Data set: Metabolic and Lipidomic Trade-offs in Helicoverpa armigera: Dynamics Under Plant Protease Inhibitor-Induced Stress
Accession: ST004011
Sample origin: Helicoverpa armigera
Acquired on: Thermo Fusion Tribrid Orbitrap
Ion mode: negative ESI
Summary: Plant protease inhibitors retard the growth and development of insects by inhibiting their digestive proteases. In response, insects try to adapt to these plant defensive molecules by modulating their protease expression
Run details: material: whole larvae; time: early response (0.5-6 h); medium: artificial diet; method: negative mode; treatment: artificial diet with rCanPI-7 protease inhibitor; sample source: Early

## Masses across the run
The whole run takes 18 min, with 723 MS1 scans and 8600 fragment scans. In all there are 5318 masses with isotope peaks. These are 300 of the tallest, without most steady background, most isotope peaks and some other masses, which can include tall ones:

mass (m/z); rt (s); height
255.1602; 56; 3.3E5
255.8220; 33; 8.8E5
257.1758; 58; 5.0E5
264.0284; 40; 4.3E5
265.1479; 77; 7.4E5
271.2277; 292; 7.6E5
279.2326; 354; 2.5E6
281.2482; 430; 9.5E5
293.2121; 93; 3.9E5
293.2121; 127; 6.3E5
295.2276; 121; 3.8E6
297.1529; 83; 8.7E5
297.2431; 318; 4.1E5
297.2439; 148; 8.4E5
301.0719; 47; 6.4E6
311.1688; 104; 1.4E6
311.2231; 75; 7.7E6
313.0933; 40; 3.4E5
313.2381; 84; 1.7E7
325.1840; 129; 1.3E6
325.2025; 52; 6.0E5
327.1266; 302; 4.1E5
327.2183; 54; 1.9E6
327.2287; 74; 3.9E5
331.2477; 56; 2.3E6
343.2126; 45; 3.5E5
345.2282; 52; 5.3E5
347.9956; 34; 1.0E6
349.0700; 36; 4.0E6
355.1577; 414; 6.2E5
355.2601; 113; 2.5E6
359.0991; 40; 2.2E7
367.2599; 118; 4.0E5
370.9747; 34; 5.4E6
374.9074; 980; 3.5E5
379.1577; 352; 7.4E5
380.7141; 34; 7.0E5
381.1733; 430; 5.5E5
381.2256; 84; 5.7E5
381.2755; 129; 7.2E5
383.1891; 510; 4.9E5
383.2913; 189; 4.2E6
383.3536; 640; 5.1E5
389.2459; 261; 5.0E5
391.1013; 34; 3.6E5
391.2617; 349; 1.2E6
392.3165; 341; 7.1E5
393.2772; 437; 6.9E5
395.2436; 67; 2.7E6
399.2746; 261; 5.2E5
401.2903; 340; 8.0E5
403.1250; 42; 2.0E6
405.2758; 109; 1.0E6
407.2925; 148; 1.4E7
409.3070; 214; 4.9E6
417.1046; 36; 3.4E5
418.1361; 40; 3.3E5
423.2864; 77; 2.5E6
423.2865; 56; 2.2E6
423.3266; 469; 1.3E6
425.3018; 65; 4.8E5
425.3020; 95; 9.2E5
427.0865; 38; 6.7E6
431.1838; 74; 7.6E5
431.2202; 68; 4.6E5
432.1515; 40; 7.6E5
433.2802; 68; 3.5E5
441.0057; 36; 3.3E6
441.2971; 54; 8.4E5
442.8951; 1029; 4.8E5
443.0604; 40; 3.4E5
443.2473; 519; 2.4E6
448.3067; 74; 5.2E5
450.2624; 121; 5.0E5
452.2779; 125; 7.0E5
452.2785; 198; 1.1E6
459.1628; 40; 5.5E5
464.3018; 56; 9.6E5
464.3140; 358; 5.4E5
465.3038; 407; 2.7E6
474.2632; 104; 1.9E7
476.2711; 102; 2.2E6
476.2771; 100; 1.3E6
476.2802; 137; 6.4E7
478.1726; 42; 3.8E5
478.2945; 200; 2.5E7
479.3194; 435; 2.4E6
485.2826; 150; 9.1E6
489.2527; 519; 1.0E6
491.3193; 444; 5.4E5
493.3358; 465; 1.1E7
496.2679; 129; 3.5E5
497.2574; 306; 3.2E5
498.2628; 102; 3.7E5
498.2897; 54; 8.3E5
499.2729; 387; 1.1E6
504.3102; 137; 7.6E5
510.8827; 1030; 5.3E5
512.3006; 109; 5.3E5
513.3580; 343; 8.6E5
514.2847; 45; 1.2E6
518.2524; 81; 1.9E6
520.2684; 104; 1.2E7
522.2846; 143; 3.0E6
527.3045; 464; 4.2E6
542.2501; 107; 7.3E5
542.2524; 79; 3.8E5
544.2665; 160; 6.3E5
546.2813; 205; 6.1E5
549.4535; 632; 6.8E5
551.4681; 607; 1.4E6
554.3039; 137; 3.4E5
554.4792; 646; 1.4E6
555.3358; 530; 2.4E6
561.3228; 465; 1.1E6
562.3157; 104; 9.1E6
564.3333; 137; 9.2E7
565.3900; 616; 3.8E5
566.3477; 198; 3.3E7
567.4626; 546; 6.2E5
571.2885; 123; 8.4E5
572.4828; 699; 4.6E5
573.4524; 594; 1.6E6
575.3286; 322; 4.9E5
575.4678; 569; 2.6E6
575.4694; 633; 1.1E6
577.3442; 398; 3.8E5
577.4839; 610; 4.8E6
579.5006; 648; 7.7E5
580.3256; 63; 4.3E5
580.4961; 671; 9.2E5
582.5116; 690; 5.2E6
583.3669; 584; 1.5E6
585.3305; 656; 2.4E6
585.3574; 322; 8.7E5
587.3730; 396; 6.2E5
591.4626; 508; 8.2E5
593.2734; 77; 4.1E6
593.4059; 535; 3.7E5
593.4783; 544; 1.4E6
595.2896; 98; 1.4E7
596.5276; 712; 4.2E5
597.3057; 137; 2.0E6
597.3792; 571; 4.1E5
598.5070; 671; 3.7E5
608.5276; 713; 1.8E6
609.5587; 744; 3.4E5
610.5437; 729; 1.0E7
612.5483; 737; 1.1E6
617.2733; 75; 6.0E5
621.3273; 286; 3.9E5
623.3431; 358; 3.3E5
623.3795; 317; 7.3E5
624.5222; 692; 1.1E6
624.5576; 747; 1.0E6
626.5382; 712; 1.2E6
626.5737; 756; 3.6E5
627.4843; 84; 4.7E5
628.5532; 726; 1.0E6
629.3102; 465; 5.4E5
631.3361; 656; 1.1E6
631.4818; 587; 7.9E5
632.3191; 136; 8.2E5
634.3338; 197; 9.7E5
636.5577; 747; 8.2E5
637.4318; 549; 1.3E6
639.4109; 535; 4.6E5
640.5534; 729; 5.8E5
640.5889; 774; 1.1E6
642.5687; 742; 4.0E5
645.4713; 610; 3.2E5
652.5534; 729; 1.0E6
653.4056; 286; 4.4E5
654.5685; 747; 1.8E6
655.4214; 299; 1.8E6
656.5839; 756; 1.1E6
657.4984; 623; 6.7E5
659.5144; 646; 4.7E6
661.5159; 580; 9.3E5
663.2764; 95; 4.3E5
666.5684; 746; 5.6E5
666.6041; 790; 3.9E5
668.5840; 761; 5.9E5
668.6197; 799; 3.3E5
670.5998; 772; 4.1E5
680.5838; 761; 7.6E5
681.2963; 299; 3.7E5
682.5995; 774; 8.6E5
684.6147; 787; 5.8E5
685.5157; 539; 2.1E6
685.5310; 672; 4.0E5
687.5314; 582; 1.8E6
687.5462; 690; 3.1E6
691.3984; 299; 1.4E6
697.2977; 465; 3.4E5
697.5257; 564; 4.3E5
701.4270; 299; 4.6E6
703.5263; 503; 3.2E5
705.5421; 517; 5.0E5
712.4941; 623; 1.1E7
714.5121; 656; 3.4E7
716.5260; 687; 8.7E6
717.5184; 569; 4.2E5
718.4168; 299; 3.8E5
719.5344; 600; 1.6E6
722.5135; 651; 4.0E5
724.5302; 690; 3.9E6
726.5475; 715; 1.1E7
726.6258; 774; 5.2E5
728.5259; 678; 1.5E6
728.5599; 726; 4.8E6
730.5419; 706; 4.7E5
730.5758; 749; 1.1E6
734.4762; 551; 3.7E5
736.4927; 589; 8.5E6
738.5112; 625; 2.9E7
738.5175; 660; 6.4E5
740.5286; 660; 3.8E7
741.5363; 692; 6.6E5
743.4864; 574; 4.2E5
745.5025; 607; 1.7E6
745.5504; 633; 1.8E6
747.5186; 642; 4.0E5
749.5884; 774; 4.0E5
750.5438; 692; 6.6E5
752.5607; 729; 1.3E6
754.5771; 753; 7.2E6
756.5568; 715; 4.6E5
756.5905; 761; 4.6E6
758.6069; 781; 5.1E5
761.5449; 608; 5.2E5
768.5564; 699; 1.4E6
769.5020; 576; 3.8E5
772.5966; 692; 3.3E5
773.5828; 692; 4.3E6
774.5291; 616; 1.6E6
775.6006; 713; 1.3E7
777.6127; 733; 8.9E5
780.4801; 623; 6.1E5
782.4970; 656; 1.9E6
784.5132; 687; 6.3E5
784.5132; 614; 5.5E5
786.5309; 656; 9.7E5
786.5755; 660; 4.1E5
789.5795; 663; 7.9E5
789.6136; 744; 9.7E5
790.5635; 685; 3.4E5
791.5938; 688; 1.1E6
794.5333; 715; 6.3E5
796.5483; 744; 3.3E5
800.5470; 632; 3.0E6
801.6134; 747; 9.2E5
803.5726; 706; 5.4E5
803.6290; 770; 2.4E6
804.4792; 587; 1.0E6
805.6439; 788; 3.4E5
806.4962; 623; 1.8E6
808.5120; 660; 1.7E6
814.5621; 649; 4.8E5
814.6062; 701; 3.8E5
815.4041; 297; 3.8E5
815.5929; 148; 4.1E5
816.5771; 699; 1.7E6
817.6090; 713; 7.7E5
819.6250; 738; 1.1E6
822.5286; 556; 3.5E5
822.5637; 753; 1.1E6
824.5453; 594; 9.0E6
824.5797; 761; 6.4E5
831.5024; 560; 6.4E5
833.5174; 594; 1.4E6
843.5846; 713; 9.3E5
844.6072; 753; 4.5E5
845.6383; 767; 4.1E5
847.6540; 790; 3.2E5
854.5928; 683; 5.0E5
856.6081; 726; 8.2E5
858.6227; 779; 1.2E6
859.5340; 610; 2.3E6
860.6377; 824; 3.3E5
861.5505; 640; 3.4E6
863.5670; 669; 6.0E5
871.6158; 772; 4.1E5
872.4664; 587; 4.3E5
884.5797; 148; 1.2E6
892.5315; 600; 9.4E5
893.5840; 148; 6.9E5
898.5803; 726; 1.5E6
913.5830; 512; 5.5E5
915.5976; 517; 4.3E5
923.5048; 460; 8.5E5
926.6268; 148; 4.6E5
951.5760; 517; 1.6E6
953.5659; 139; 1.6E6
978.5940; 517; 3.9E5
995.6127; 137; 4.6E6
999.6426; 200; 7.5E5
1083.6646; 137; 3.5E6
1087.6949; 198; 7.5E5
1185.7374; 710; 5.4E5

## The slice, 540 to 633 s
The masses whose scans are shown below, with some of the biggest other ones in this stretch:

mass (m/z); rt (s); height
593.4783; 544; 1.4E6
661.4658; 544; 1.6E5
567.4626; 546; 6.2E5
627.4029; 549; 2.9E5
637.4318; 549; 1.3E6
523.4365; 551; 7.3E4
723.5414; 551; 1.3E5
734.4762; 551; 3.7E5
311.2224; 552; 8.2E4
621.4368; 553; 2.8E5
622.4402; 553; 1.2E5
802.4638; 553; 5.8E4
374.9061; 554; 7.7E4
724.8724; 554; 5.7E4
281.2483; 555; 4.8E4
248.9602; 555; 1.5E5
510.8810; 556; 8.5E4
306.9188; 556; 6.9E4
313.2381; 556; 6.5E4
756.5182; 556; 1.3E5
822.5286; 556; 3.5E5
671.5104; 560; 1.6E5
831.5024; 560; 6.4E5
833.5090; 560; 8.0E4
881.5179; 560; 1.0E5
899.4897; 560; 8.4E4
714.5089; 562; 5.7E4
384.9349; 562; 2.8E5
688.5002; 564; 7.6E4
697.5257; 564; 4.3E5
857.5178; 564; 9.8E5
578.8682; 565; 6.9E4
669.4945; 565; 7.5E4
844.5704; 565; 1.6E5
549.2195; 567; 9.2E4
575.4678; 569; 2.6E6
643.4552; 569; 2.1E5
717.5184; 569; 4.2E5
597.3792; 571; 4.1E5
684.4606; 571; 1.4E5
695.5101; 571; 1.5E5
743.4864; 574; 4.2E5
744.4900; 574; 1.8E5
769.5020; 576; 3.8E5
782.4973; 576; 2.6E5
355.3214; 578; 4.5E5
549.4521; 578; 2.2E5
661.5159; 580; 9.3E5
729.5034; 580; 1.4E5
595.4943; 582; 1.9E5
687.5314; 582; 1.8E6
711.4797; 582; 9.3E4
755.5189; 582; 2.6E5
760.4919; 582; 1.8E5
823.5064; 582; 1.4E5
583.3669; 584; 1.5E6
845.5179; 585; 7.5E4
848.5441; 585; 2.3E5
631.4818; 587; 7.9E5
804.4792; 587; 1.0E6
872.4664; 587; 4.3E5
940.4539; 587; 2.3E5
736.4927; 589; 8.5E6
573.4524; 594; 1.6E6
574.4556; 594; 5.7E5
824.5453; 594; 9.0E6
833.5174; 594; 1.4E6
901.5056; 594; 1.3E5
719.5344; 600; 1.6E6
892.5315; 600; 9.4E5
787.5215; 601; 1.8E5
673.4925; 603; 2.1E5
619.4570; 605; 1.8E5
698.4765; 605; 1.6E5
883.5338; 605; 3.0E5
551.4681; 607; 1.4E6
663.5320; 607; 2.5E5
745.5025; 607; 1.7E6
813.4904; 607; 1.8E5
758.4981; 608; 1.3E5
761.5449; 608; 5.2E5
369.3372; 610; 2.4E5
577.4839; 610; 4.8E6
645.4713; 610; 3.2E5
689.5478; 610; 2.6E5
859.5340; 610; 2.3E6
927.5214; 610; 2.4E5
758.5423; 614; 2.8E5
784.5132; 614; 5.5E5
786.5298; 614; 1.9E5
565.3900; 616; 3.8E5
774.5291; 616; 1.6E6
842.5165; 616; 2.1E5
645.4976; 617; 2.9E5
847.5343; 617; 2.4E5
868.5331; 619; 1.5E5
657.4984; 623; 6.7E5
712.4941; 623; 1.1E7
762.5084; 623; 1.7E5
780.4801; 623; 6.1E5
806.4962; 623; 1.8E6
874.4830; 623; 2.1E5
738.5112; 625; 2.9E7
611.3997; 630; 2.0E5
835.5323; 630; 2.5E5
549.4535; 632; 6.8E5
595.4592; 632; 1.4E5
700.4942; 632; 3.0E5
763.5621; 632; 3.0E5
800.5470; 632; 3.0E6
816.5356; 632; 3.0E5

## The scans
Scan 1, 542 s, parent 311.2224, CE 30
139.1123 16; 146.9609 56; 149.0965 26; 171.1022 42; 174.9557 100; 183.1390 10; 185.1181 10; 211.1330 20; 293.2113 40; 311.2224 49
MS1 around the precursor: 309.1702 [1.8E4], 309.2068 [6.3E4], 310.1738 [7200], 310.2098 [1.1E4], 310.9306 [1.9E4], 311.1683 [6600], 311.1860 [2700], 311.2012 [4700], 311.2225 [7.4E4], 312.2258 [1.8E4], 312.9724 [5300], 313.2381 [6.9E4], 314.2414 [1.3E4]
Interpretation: Best ion formula, uncertain: C18H31O4-.
Assigned peaks: m/z 139.1123 C9H15O- (loss of C9H16O3) | m/z 149.0965 C10H13O- (loss of C8H18O3) | m/z 171.1022 C9H15O3- (loss of C9H16O) | m/z 183.1390 C11H19O2- (loss of C7H12O2) | m/z 185.1181 C10H17O3- (loss of C8H14O) | m/z 211.1330 C12H19O3- (loss of C6H12O) | m/z 293.2113 C18H29O3- (loss of H2O) | m/z 311.2224 C18H31O4- precursor

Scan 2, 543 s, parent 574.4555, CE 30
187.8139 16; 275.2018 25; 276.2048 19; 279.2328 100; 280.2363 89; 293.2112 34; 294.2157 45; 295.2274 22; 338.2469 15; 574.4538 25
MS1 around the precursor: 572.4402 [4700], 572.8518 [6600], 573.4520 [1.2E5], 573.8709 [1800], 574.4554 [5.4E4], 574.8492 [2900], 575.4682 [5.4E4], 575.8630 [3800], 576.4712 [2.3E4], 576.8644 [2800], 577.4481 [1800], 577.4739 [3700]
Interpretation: Ion formula C36H61O5-; adduct and structure open. The selected precursor is its M+1 isotope peak.

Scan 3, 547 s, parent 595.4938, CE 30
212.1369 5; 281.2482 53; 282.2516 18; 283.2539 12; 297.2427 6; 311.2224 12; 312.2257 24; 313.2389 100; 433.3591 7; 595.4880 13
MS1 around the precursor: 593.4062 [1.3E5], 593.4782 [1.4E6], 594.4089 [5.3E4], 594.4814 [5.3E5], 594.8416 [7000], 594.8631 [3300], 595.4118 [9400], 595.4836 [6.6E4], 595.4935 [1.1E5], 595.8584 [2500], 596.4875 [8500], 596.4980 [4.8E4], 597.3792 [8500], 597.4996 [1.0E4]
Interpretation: Best ion formula, uncertain: C36H67O6-. Likely class: Fatty Acyls.
Assigned peaks: m/z 281.2482 C18H33O2- | m/z 297.2427 C18H33O3- | m/z 311.2224 C18H31O4- | m/z 313.2389 C18H33O4- | m/z 595.4880 C36H67O6- precursor

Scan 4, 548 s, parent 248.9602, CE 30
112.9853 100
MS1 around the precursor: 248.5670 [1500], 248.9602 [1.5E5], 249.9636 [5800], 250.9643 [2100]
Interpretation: Reads as inorganic or metal-containing ion.

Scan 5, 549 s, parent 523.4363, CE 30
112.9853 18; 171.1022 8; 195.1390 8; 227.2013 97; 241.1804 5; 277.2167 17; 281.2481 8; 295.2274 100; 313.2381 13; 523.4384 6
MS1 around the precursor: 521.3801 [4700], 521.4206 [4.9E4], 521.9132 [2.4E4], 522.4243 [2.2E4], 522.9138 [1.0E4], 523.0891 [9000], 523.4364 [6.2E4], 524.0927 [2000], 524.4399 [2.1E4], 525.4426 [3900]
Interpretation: Best ion formula, uncertain: C32H59O5-.
Assigned peaks: m/z 171.1022 C9H15O3- | m/z 195.1390 C12H19O2- | m/z 227.2013 C14H27O2- | m/z 241.1804 C14H25O3- | m/z 277.2167 C18H29O2- | m/z 281.2481 C18H33O2- | m/z 295.2274 C18H31O3- | m/z 313.2381 C18H33O4- | m/z 523.4384 C32H59O5- precursor

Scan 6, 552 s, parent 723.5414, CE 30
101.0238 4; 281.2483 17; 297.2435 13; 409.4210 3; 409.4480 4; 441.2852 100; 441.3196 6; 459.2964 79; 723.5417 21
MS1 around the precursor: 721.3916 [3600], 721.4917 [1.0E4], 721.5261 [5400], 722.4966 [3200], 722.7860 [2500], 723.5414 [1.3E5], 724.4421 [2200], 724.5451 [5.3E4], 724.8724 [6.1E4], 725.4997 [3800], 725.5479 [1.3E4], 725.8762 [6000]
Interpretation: Best ion formula, uncertain: C42H75O9-.
Assigned peaks: m/z 281.2483 C18H33O2- | m/z 297.2435 C18H33O3- | m/z 441.2852 C24H41O7- | m/z 441.3196 C25H45O6- | m/z 459.2964 C24H43O8- | m/z 723.5417 C42H75O9- precursor

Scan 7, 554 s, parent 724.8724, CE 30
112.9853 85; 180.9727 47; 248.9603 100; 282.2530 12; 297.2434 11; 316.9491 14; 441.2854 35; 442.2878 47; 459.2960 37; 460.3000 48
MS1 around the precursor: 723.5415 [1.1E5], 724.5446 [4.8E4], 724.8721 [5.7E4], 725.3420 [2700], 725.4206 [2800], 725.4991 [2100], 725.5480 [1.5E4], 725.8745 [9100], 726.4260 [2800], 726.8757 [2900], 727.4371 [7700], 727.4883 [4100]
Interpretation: Probably not a sample metabolite as such: salt cluster ion, C11H7O18F6Na8-.

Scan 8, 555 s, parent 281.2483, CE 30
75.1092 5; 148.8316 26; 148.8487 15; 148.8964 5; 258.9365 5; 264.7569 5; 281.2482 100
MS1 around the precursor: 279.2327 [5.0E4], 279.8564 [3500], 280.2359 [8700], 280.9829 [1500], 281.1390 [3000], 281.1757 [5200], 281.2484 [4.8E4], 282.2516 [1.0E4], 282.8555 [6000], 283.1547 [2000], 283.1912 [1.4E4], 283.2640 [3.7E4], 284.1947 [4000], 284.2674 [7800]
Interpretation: Ion formula C18H33O2-; adduct and structure open. May be an in-source fragment.

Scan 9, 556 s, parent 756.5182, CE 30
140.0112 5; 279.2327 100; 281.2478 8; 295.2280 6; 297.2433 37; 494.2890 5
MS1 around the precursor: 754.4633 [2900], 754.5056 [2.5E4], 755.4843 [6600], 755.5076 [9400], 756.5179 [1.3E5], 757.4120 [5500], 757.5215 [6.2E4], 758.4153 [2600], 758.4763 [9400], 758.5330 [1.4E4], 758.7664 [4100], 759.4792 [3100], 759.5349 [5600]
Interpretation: C41H75NO9P-; most likely C41H76NO9P as [M-H]-. No structure assigned. Likely class: Glycerophospholipids.
Assigned peaks: m/z 140.0112 C2H7NO4P- | m/z 279.2327 C18H31O2- | m/z 281.2478 C18H33O2- | m/z 295.2280 C18H31O3- | m/z 297.2433 C18H33O3- | m/z 494.2890 C23H45NO8P-

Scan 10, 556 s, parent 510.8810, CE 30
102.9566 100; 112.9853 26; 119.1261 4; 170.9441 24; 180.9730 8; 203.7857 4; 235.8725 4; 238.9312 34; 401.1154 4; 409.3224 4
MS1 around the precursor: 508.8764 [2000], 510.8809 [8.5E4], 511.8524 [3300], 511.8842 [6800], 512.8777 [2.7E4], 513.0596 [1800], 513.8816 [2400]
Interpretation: Reads as inorganic or metal-containing ion.

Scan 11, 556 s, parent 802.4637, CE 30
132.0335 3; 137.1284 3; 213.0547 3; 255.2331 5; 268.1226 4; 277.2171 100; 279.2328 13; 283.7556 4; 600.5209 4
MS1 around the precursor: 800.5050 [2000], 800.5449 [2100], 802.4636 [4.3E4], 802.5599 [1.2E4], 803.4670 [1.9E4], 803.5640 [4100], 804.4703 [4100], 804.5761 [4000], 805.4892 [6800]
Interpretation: Likely the lipid PE 36:6 (C41H70NO8P, [M-H+HCOONa]-). Another ion of the same compound would help confirm this.
Assigned peaks: m/z 255.2331 C16H31O2- | m/z 277.2171 C18H29O2- | m/z 279.2328 C18H31O2-

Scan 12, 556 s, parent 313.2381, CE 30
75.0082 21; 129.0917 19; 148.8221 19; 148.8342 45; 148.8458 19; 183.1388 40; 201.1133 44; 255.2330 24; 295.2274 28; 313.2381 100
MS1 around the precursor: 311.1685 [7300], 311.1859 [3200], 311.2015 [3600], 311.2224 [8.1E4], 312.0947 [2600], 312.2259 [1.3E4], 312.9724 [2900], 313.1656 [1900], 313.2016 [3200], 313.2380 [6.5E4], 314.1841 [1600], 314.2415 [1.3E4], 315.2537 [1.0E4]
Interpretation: Ion formula C18H33O4-; adduct and structure open.
Assigned peaks: m/z 75.0082 C2H3O3- | m/z 129.0917 C7H13O2- (loss of C11H20O2) | m/z 183.1388 C11H19O2- (loss of C7H14O2) | m/z 201.1133 C10H17O4- (loss of C8H16) | m/z 255.2330 C16H31O2- (loss of C2H2O2) | m/z 295.2274 C18H31O3- (loss of H2O) | m/z 313.2381 C18H33O4- precursor

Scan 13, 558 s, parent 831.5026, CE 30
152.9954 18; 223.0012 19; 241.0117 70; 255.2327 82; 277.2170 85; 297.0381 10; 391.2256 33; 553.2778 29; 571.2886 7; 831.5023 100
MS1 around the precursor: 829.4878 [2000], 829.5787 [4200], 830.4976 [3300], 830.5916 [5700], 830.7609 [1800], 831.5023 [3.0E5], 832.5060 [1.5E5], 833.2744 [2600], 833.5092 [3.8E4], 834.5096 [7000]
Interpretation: PI 16:0_18:3, C43H77O13P, [M-H]-; phosphatidylinositol by its class-specific fragments. Double-bond positions are not determined.
Assigned peaks: m/z 152.9954 C3H6O5P- | m/z 223.0012 C6H8O7P- | m/z 241.0117 C6H10O8P- | m/z 255.2327 C16H31O2- | m/z 277.2170 C18H29O2- | m/z 297.0381 C9H14O9P- | m/z 553.2778 C25H46O11P- | m/z 571.2886 C25H48O12P- | m/z 831.5023 C43H76O13P- precursor

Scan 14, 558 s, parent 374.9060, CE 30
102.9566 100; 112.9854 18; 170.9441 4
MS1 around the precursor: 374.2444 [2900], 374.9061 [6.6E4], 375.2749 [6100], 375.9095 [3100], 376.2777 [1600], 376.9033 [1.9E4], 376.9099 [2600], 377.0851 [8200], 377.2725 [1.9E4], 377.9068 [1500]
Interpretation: Probably not a sample metabolite as such: salt cluster ion, C5H5O10ClNa5-.

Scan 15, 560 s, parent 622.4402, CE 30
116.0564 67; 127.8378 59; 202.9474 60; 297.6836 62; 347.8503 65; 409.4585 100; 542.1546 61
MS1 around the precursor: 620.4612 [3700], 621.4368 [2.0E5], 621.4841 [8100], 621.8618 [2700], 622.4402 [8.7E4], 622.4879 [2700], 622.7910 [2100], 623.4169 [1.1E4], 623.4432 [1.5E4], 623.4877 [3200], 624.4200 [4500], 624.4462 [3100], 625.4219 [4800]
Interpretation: Ion formula C36H61O8-; adduct and structure open. The selected precursor is its M+1 isotope peak.

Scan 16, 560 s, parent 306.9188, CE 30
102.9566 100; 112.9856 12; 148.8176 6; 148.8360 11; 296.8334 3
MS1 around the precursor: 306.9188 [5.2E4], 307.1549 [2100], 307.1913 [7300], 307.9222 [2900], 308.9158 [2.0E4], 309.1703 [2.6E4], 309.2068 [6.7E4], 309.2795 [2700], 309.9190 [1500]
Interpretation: Reads as inorganic or metal-containing ion.

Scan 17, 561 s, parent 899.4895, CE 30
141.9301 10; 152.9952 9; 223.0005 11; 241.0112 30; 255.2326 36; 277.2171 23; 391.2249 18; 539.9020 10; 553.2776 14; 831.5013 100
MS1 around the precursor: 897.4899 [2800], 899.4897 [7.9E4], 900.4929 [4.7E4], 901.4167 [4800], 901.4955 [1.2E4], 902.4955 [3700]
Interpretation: Elutes with scan 13, and together they fit one molecule, C43H77O13P, as [M-H]- there and [M-H+HCOONa]- here. Likely the lipid PI 34:3 (C43H77O13P, [M-H+HCOONa]-). Another ion of the same compound would help confirm this.
Assigned peaks: m/z 255.2326 C16H31O2- | m/z 277.2171 C18H29O2-

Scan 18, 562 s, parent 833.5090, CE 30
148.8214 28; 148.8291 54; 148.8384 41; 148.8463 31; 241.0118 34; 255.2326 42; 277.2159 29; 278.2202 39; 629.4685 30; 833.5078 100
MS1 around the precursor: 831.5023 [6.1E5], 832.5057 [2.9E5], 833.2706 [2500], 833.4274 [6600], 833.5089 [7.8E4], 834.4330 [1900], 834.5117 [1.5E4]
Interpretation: Ion formula C43H76O13P-; adduct and structure open. The selected precursor is its M+2 isotope peak.

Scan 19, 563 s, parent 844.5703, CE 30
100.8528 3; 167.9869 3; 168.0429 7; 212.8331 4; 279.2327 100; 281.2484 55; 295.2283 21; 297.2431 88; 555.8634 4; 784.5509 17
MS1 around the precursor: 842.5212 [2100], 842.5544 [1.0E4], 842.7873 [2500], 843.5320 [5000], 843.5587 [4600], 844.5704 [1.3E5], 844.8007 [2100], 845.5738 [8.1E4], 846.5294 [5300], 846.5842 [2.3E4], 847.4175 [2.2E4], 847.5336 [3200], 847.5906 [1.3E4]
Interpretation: Likely the lipid PC 36:3;O (C44H82NO9P, [M+HCOO]-).
Assigned peaks: m/z 168.0429 C4H11NO4P- | m/z 279.2327 C18H31O2- | m/z 281.2484 C18H33O2- | m/z 295.2283 C18H31O3- | m/z 297.2431 C18H33O3- | m/z 784.5509 C43H79NO9P- (loss of C2H4O2)

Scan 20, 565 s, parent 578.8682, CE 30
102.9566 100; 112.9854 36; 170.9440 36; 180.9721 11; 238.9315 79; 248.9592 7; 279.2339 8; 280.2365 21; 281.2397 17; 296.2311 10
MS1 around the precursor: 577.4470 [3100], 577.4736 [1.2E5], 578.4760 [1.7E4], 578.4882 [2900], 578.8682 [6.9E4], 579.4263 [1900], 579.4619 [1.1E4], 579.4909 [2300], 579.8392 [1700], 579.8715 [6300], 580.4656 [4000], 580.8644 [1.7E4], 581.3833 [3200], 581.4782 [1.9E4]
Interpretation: Reads as inorganic or metal-containing ion.

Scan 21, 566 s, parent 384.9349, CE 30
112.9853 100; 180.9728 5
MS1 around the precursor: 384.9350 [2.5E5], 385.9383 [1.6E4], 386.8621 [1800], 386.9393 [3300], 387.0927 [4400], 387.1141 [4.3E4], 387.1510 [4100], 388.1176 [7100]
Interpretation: Probably not a sample metabolite as such: salt cluster ion, C6O6F9Na2-.

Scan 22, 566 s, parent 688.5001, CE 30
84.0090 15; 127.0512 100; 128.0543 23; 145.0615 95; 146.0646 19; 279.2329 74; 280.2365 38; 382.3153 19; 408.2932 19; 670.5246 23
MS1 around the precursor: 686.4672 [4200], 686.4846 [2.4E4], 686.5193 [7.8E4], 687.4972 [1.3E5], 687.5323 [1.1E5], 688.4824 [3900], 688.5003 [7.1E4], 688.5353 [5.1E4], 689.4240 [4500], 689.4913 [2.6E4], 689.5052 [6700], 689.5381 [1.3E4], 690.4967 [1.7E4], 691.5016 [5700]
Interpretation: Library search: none. No confident formula.

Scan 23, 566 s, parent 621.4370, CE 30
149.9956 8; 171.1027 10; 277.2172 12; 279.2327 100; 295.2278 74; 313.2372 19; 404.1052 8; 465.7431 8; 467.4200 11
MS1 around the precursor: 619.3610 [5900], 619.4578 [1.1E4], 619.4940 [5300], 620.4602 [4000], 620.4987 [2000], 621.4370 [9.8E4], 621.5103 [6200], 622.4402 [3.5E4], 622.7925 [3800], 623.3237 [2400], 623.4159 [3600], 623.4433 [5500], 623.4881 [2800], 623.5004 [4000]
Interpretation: Ion formula C36H61O8-; adduct and structure open. A better scan would help confirm this.
Assigned peaks: m/z 171.1027 C9H15O3- | m/z 277.2172 C18H29O2- | m/z 279.2327 C18H31O2- | m/z 295.2278 C18H31O3- | m/z 313.2372 C18H33O4-
Ranked candidates for C35H60O6 [M+HCOO]-: Daucosterol, CCC(CCC(C)C1CCC2C3CC=C4CC(OC5OC(CO)C(O)C(O)C5O)CCC4(C)C3CCC12C)C(C)C, p=0.31 | other, p=0.69

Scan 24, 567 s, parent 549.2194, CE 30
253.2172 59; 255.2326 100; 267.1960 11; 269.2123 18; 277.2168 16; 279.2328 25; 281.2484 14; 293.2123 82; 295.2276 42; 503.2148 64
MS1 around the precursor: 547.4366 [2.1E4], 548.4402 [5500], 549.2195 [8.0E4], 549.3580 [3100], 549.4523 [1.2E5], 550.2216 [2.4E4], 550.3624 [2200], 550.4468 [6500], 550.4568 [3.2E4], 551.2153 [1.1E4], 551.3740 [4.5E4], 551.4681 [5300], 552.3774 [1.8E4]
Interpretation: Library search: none. Candidate ion formulas, none certain: C24H37O14- 0.90. Under C24H37O14-: fragments: 503.2148 C23H35O12-, 295.2276 C18H31O3-, 293.2123 C18H29O3-, 281.2484 C18H33O2-, 279.2328 C18H31O2-, 277.2168 C18H29O2-, 269.2123 C16H29O3-, 267.1960 C16H27O3-, 255.2326 C16H31O2-, 253.2172 C16H29O2-. Precursor loses CH2O2 to 503.2148. The spectrum may be mixed.

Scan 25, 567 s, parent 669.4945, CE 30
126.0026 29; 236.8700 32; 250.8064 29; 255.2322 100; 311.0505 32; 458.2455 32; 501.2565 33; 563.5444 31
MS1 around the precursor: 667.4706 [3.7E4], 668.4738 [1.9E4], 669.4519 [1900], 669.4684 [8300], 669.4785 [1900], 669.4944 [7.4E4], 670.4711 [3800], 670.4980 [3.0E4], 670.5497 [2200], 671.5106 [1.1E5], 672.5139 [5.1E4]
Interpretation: Best ion formula, uncertain: C38H69O9-. A better scan would help confirm this. Some main peaks are unassigned, so the spectrum may be mixed.

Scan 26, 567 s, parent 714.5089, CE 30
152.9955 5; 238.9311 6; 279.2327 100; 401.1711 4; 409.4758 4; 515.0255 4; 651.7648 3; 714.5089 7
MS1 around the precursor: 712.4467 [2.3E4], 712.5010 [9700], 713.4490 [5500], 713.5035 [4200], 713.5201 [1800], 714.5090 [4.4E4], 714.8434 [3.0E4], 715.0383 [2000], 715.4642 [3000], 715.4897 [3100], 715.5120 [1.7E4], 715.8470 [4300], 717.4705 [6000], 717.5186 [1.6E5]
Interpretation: C39H73NO8P-; most likely C39H74NO8P as [M-H]-. No structure assigned. Likely class: Glycerophospholipids.
Assigned peaks: m/z 152.9955 C3H6O5P- | m/z 279.2327 C18H31O2- | m/z 409.4758 C29H61- | m/z 714.5089 C39H73NO8P- precursor
Ranked candidates for C39H74NO8P [M-H]-: CCCCCC=CCC=CCCCCCCCC(=O)OCC(O)COP(=O)(O)OCCNC(=O)CCCCCCCCCCCCCCC, p=0.20 | other, p=0.80

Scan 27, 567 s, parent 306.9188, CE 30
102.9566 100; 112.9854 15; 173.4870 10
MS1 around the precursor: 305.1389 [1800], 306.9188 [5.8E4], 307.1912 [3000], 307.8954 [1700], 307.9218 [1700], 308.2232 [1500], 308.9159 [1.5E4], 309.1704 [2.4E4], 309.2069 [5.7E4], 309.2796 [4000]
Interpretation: Probably not a sample metabolite as such: salt cluster ion, C4H4O8ClNa4-.

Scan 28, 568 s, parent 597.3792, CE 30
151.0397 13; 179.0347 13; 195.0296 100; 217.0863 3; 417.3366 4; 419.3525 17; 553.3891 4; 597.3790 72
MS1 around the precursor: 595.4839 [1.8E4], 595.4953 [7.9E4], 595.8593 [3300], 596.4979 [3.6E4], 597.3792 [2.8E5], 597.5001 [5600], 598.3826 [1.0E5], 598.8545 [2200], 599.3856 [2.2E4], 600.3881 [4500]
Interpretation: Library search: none. Candidate ion formulas, none certain: C36H53O7- 0.84. Under C36H53O7-: assigned product ions: 419.3525 C27H47O3-, 417.3366 C27H45O3-, 195.0296 C9H7O5-, 179.0347 C9H7O4-, 151.0397 C8H7O3-.

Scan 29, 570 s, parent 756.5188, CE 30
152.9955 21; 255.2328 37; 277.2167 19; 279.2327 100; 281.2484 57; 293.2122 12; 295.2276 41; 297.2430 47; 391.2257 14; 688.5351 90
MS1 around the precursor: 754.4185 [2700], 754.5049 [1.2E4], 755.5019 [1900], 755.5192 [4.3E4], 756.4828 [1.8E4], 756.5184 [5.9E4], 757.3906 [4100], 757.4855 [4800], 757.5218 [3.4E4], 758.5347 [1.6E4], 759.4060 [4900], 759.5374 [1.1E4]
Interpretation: C41H75NO9P-; most likely C41H76NO9P as [M-H]-. No structure assigned. Likely class: Glycerophospholipids.
Assigned peaks: m/z 152.9955 C3H6O5P- | m/z 255.2328 C16H31O2- | m/z 277.2167 C18H29O2- | m/z 279.2327 C18H31O2- | m/z 281.2484 C18H33O2- | m/z 293.2122 C18H29O3- | m/z 295.2276 C18H31O3- | m/z 297.2430 C18H33O3-

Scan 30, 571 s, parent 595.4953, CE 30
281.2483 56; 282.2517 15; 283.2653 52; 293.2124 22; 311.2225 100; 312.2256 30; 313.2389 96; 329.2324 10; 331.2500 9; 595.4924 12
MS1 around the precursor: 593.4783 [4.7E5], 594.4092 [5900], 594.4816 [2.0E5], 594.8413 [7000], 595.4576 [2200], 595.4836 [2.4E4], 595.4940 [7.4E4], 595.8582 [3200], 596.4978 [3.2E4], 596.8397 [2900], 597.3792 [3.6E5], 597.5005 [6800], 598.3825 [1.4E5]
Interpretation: Ion formula C36H67O6-; adduct and structure open.
Assigned peaks: m/z 281.2483 C18H33O2- | m/z 283.2653 C18H35O2- | m/z 293.2124 C18H29O3- | m/z 311.2225 C18H31O4- | m/z 313.2389 C18H33O4- | m/z 329.2324 C18H33O5- | m/z 331.2500 C18H35O5- | m/z 595.4924 C36H67O6- precursor

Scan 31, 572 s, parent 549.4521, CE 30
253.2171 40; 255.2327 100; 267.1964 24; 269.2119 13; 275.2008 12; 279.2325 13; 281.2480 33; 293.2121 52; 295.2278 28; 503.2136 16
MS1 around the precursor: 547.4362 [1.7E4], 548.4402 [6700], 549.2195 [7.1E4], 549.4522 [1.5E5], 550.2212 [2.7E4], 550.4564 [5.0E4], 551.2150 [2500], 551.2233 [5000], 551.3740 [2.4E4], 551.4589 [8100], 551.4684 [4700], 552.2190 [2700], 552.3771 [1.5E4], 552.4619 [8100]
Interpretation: Ion formula C34H61O5-; adduct and structure open. Likely class: Fatty Acyls.
Assigned peaks: m/z 253.2171 C16H29O2- | m/z 255.2327 C16H31O2- | m/z 267.1964 C16H27O3- | m/z 269.2119 C16H29O3- | m/z 275.2008 C18H27O2- | m/z 279.2325 C18H31O2- | m/z 281.2480 C18H33O2- | m/z 293.2121 C18H29O3- | m/z 295.2278 C18H31O3-

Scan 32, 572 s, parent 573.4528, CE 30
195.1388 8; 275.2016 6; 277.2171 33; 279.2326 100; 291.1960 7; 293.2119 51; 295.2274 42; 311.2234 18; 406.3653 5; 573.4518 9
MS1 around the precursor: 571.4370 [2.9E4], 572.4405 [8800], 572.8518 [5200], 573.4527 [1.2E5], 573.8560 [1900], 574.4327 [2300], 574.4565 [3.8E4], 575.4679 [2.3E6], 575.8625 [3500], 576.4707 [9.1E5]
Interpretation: Level 3: related to *OC(C=CCCCCCC)CCCCCCC(=O)O with * = one 18:2 acyl chain, with +C2H2O (+42.0106 Da). Formula C36H62O5, [M-H]-. Treat the relationship as a lead only.
Assigned peaks: m/z 275.2016 C18H27O2- | m/z 277.2171 C18H29O2- | m/z 279.2326 C18H31O2- | m/z 291.1960 C18H27O3- | m/z 293.2119 C18H29O3- | m/z 295.2274 C18H31O3- | m/z 311.2234 C18H31O4- | m/z 573.4518 C36H61O5- precursor

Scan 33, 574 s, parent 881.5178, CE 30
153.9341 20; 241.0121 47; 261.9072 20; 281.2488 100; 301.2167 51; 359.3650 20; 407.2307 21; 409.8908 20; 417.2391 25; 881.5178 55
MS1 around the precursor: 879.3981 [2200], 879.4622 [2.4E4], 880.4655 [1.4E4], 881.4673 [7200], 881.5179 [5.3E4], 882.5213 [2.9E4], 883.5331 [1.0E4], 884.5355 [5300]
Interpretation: Fragments are those of a phosphatidylinositol. Mass fits PI 18:1_20:5, C47H79O13P, as [M-H]-. Chain lengths come from the fragments; sn-positions and double-bond positions are open.
Assigned peaks: m/z 241.0121 C6H10O8P- | m/z 281.2488 C18H33O2- | m/z 301.2167 C20H29O2- | m/z 417.2391 C21H38O6P- | m/z 881.5178 C47H78O13P- precursor

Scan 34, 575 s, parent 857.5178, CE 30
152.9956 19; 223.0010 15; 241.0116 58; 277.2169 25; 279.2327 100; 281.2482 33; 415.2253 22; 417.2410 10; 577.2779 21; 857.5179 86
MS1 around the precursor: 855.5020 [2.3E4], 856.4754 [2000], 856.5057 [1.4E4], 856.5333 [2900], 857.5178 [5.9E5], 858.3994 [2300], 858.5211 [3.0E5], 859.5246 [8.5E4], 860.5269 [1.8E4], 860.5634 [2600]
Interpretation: Fragments are those of a phosphatidylinositol. Mass fits PI 18:2_18:2, C45H79O13P, as [M-H]-. Chain lengths come from the fragments; sn-positions and double-bond positions are open.
Assigned peaks: m/z 152.9956 C3H6O5P- | m/z 223.0010 C6H8O7P- | m/z 241.0116 C6H10O8P- | m/z 277.2169 C18H29O2- | m/z 279.2327 C18H31O2- | m/z 281.2482 C18H33O2- | m/z 577.2779 C27H46O11P- | m/z 857.5179 C45H78O13P- precursor

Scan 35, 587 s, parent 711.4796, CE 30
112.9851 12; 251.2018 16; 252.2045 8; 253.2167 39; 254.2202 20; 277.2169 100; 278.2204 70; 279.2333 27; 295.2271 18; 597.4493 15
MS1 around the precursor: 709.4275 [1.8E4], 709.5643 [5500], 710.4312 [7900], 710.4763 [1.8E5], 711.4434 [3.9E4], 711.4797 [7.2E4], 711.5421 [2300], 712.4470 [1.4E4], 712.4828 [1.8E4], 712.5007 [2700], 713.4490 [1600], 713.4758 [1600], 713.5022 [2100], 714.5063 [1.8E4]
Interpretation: Tentatively CCCCCC=CCC=CCCCCCCCC(=O)OCC(COP(=O)(O)OC)OC(=O)CCCCCCCC=CCC=CCCCCC or a related isomer (C40H71O8P, [M-H]-). The selected precursor is its M+2 isotope peak.

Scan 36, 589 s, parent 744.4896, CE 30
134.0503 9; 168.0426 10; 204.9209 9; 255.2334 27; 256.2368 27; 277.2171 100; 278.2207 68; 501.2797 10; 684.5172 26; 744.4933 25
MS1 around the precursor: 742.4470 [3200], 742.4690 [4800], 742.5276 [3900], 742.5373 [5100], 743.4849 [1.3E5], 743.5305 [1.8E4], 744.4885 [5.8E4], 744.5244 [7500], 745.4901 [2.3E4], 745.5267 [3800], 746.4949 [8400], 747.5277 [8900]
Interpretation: Best ion formula, uncertain: C40H72O10P-.

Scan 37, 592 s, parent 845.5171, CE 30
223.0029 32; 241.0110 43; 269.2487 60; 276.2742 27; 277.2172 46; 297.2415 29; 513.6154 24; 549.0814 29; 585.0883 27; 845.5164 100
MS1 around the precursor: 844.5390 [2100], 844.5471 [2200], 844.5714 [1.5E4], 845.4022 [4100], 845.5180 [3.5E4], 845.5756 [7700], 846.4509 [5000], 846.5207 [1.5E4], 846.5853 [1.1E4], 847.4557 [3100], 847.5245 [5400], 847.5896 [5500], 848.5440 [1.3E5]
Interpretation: Lipid: PI 17:0_18:3 (C44H79O13P, [M-H]-). Double-bond positions are not determined.
Assigned peaks: m/z 241.0110 C6H10O8P- | m/z 269.2487 C17H33O2- | m/z 277.2172 C18H29O2- | m/z 297.2415 C18H33O3- | m/z 845.5164 C44H78O13P- precursor

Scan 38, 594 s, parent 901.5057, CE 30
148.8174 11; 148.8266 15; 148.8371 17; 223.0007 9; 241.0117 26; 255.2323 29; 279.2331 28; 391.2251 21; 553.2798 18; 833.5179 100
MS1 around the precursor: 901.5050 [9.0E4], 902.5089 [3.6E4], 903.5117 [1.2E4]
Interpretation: Ion formula C44H79NaO15P-; adduct and structure open. Another ion of the same compound would help confirm this.
Assigned peaks: m/z 255.2323 C16H31O2- | m/z 279.2331 C18H31O2- | m/z 553.2798 C25H46O11P-

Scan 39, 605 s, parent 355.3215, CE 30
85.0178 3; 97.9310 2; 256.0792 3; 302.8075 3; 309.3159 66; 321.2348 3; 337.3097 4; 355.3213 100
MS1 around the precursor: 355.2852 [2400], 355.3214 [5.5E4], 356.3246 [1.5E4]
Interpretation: Ion formula C22H43O3-; adduct and structure open. Likely class: Fatty Acyls.
Assigned peaks: m/z 309.3159 C21H41O- (loss of CH2O2) | m/z 337.3097 C22H41O2- (loss of H2O) | m/z 355.3213 C22H43O3- precursor

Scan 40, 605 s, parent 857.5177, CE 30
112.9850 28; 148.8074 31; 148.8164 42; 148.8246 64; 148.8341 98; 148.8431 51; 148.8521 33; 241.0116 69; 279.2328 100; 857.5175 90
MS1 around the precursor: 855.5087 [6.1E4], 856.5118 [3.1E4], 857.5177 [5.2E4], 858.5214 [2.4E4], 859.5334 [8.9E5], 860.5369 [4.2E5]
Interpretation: Fragments are those of a phosphatidylinositol. Mass fits PI 18:2_18:2, C45H79O13P, as [M-H]-. Chain lengths come from the fragments; sn-positions and double-bond positions are open.
Assigned peaks: m/z 241.0116 C6H10O8P- | m/z 279.2328 C18H31O2- | m/z 857.5175 C45H78O13P- precursor

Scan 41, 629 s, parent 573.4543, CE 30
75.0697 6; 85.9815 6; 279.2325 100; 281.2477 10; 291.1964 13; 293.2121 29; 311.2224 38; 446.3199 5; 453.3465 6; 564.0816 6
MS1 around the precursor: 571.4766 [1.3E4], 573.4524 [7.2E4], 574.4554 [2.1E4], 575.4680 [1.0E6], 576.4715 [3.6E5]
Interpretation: Ion formula C36H61O5-; adduct and structure open. Likely class: Fatty Acyls.
Assigned peaks: m/z 279.2325 C18H31O2- | m/z 281.2477 C18H33O2- | m/z 291.1964 C18H27O3- | m/z 293.2121 C18H29O3- | m/z 311.2224 C18H31O4-

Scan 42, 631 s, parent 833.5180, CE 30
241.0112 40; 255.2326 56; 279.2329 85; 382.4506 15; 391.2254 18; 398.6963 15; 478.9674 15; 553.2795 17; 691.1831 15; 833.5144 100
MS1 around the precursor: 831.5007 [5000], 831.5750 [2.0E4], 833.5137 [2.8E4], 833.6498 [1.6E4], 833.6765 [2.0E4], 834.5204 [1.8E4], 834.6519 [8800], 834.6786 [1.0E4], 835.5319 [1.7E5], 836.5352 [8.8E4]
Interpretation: C43H78O13P-; most likely C43H79O13P as [M-H]-. No structure assigned. Likely class: Glycerophospholipids.
Assigned peaks: m/z 241.0112 C6H10O8P- | m/z 255.2326 C16H31O2- | m/z 279.2329 C18H31O2- | m/z 553.2795 C25H46O11P- | m/z 833.5144 C43H78O13P- precursor

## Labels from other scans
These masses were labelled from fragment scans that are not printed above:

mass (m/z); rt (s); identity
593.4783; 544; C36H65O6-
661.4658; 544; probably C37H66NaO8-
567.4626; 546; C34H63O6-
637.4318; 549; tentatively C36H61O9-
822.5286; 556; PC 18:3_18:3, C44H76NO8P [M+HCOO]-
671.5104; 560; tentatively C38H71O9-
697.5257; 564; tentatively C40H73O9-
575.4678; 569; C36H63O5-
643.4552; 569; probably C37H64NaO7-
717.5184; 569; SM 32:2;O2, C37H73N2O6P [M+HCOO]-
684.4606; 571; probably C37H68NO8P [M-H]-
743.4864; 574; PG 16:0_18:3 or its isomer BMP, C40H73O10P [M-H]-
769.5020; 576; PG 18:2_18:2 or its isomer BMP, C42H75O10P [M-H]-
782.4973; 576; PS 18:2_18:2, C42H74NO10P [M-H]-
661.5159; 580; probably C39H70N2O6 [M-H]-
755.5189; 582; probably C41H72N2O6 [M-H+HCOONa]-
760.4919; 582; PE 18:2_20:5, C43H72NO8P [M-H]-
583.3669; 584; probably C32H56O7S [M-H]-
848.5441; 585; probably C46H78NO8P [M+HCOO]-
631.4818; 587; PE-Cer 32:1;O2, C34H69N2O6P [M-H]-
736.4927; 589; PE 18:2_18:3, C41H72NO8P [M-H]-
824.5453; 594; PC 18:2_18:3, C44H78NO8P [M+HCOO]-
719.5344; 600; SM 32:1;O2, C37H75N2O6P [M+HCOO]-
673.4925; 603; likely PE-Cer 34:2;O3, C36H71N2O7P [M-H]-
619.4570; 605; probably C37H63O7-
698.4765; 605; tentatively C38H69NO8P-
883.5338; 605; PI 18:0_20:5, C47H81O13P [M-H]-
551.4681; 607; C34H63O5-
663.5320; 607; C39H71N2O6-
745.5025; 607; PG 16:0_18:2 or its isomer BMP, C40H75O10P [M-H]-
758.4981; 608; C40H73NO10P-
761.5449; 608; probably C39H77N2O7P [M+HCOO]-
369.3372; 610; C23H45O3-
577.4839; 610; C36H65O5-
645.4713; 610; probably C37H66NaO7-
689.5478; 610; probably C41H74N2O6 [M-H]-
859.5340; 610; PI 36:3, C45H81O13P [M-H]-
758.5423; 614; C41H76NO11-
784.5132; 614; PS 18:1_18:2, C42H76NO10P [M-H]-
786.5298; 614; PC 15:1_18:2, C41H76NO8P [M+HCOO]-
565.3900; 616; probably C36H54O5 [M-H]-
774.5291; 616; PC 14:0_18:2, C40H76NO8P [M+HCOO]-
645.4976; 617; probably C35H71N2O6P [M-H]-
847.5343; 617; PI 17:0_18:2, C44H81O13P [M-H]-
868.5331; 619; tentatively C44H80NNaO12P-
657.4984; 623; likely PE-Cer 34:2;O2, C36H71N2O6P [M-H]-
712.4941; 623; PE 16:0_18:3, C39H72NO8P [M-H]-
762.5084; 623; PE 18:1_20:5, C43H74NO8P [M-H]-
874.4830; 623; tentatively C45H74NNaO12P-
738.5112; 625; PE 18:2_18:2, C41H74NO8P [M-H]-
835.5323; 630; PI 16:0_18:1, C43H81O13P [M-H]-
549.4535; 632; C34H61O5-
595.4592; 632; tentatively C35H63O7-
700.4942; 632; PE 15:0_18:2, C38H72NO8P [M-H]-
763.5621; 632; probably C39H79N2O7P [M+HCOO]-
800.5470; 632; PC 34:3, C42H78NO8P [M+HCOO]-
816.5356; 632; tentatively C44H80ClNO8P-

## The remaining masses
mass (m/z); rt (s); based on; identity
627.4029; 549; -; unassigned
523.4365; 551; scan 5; tentatively C32H59O5-
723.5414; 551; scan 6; tentatively C42H75O9-
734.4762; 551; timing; probably [M-H]- of the molecule that gives 802.4638 (likely PE 36:6)
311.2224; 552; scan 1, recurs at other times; tentatively C18H31O4- (perhaps background, or a peak's tail)
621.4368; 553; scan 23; probably C36H61O8-
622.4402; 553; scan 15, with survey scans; probably an isotope peak of 621.4368
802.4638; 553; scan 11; likely PE 36:6, C41H70NO8P [M-H+HCOONa]-
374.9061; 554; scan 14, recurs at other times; probably a salt cluster ion (perhaps background, or a peak's tail)
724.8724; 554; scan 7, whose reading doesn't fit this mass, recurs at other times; unassigned (perhaps background, or a peak's tail)
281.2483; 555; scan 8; probably C18H33O2-
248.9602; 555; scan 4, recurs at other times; probably an inorganic or metal-containing ion (perhaps background, or a peak's tail)
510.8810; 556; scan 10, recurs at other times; probably an inorganic or metal-containing ion (perhaps background, or a peak's tail)
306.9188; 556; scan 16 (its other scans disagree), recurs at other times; probably an inorganic or metal-containing ion (perhaps background, or a peak's tail)
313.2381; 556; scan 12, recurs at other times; C18H33O4- (perhaps background, or a peak's tail)
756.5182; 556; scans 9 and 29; probably C41H76NO9P [M-H]-
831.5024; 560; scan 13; PI 16:0_18:3, C43H77O13P [M-H]-
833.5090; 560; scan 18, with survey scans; probably an isotope peak of 831.5024
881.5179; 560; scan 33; PI 18:1_20:5, C47H79O13P [M-H]-
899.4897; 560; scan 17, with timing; probably [M-H+HCOONa]- of the molecule that gives 831.5024 (PI 16:0_18:3)
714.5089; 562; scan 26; probably C39H74NO8P [M-H]-
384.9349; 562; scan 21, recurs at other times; probably a salt cluster ion (perhaps background, or a peak's tail)
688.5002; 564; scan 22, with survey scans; probably an isotope peak of 687.4970
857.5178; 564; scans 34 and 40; PI 18:2_18:2, C45H79O13P [M-H]-
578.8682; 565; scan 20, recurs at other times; probably an inorganic or metal-containing ion (perhaps background, or a peak's tail)
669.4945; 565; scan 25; tentatively C38H69O9- (the spectrum may be mixed)
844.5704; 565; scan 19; likely PC 36:3;O, C44H82NO9P [M+HCOO]-
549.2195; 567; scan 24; unassigned
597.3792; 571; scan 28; unassigned
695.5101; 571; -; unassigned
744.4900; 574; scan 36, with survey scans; probably an isotope peak of 743.4864
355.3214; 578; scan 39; C22H43O3-
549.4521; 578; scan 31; C34H61O5-
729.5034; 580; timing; probably [M-H+HCOONa]- of the molecule that gives 661.5159 (C39H70N2O6)
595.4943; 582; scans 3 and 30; tentatively C36H67O6-
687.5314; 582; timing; probably [M-H]- of the molecule that gives 755.5189 (C41H72N2O6)
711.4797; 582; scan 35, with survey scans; probably an isotope peak of 710.4762
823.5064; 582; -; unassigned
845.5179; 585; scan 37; PI 17:0_18:3, C44H79O13P [M-H]-
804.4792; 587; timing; probably [M-H+HCOONa]- of the molecule that gives 736.4927 (PE 18:2_18:3)
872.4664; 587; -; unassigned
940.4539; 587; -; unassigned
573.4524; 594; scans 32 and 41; probably C36H62O5 [M-H]-
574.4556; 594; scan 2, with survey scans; probably an isotope peak of 573.4524
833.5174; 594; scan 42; probably C43H79O13P [M-H]-
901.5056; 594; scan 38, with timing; probably [M-H+HCOONa]- of the molecule that gives 833.5174 (C43H79O13P)
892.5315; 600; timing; probably [M+HCOO+HCOONa]- of the molecule that gives 824.5453 (PC 18:2_18:3)
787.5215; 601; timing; probably [M+HCOO+HCOONa]- of the molecule that gives 719.5344 (SM 32:1;O2)
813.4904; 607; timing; probably [M-H+HCOONa]- of the molecule that gives 745.5025 (PG 16:0_18:2 or its isomer BMP)
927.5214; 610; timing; probably [M-H+HCOONa]- of the molecule that gives 859.5340 (PI 36:3)
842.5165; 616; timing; probably [M+HCOO+HCOONa]- of the molecule that gives 774.5291 (PC 14:0_18:2)
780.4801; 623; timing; probably [M-H+HCOONa]- of the molecule that gives 712.4941 (PE 16:0_18:3)
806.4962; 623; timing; probably [M-H+HCOONa]- of the molecule that gives 738.5112 (PE 18:2_18:2)
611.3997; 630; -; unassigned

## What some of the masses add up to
- At 553 s, 2 masses probably come from one molecule, likely PE 36:6 (C41H70NO8P): 802.4638 [M-H+HCOONa]- and 734.4762 [M-H]-.
- At 560 s, 2 masses probably come from one molecule, PI 16:0_18:3 (C43H77O13P): 831.5024 [M-H]- and 899.4897 [M-H+HCOONa]-.
- At 580 s, 2 masses probably come from one molecule, C39H70N2O6: 661.5159 [M-H]- and 729.5034 [M-H+HCOONa]-.
- At 582 s, 2 masses probably come from one molecule, C41H72N2O6: 755.5189 [M-H+HCOONa]- and 687.5314 [M-H]-.
- At 589 s, 2 masses probably come from one molecule, PE 18:2_18:3 (C41H72NO8P): 736.4927 [M-H]- and 804.4792 [M-H+HCOONa]-.
- At 594 s, 2 masses probably come from one molecule, PC 18:2_18:3 (C44H78NO8P): 824.5453 [M+HCOO]- and 892.5315 [M+HCOO+HCOONa]-.
- At 594 s, 2 masses probably come from one molecule, C43H79O13P: 833.5174 [M-H]- and 901.5056 [M-H+HCOONa]-.
- At 600 s, 2 masses probably come from one molecule, SM 32:1;O2 (C37H75N2O6P): 719.5344 [M+HCOO]- and 787.5215 [M+HCOO+HCOONa]-.
- At 607 s, 2 masses probably come from one molecule, PG 16:0_18:2 or its isomer BMP (C40H75O10P): 745.5025 [M-H]- and 813.4904 [M-H+HCOONa]-.
- At 610 s, 2 masses probably come from one molecule, PI 36:3 (C45H81O13P): 859.5340 [M-H]- and 927.5214 [M-H+HCOONa]-.
- At 616 s, 2 masses probably come from one molecule, PC 14:0_18:2 (C40H76NO8P): 774.5291 [M+HCOO]- and 842.5165 [M+HCOO+HCOONa]-.
- At 623 s, 2 masses probably come from one molecule, PE 16:0_18:3 (C39H72NO8P): 712.4941 [M-H]- and 780.4801 [M-H+HCOONa]-.
- At 625 s, 2 masses probably come from one molecule, PE 18:2_18:2 (C41H74NO8P): 738.5112 [M-H]- and 806.4962 [M-H+HCOONa]-.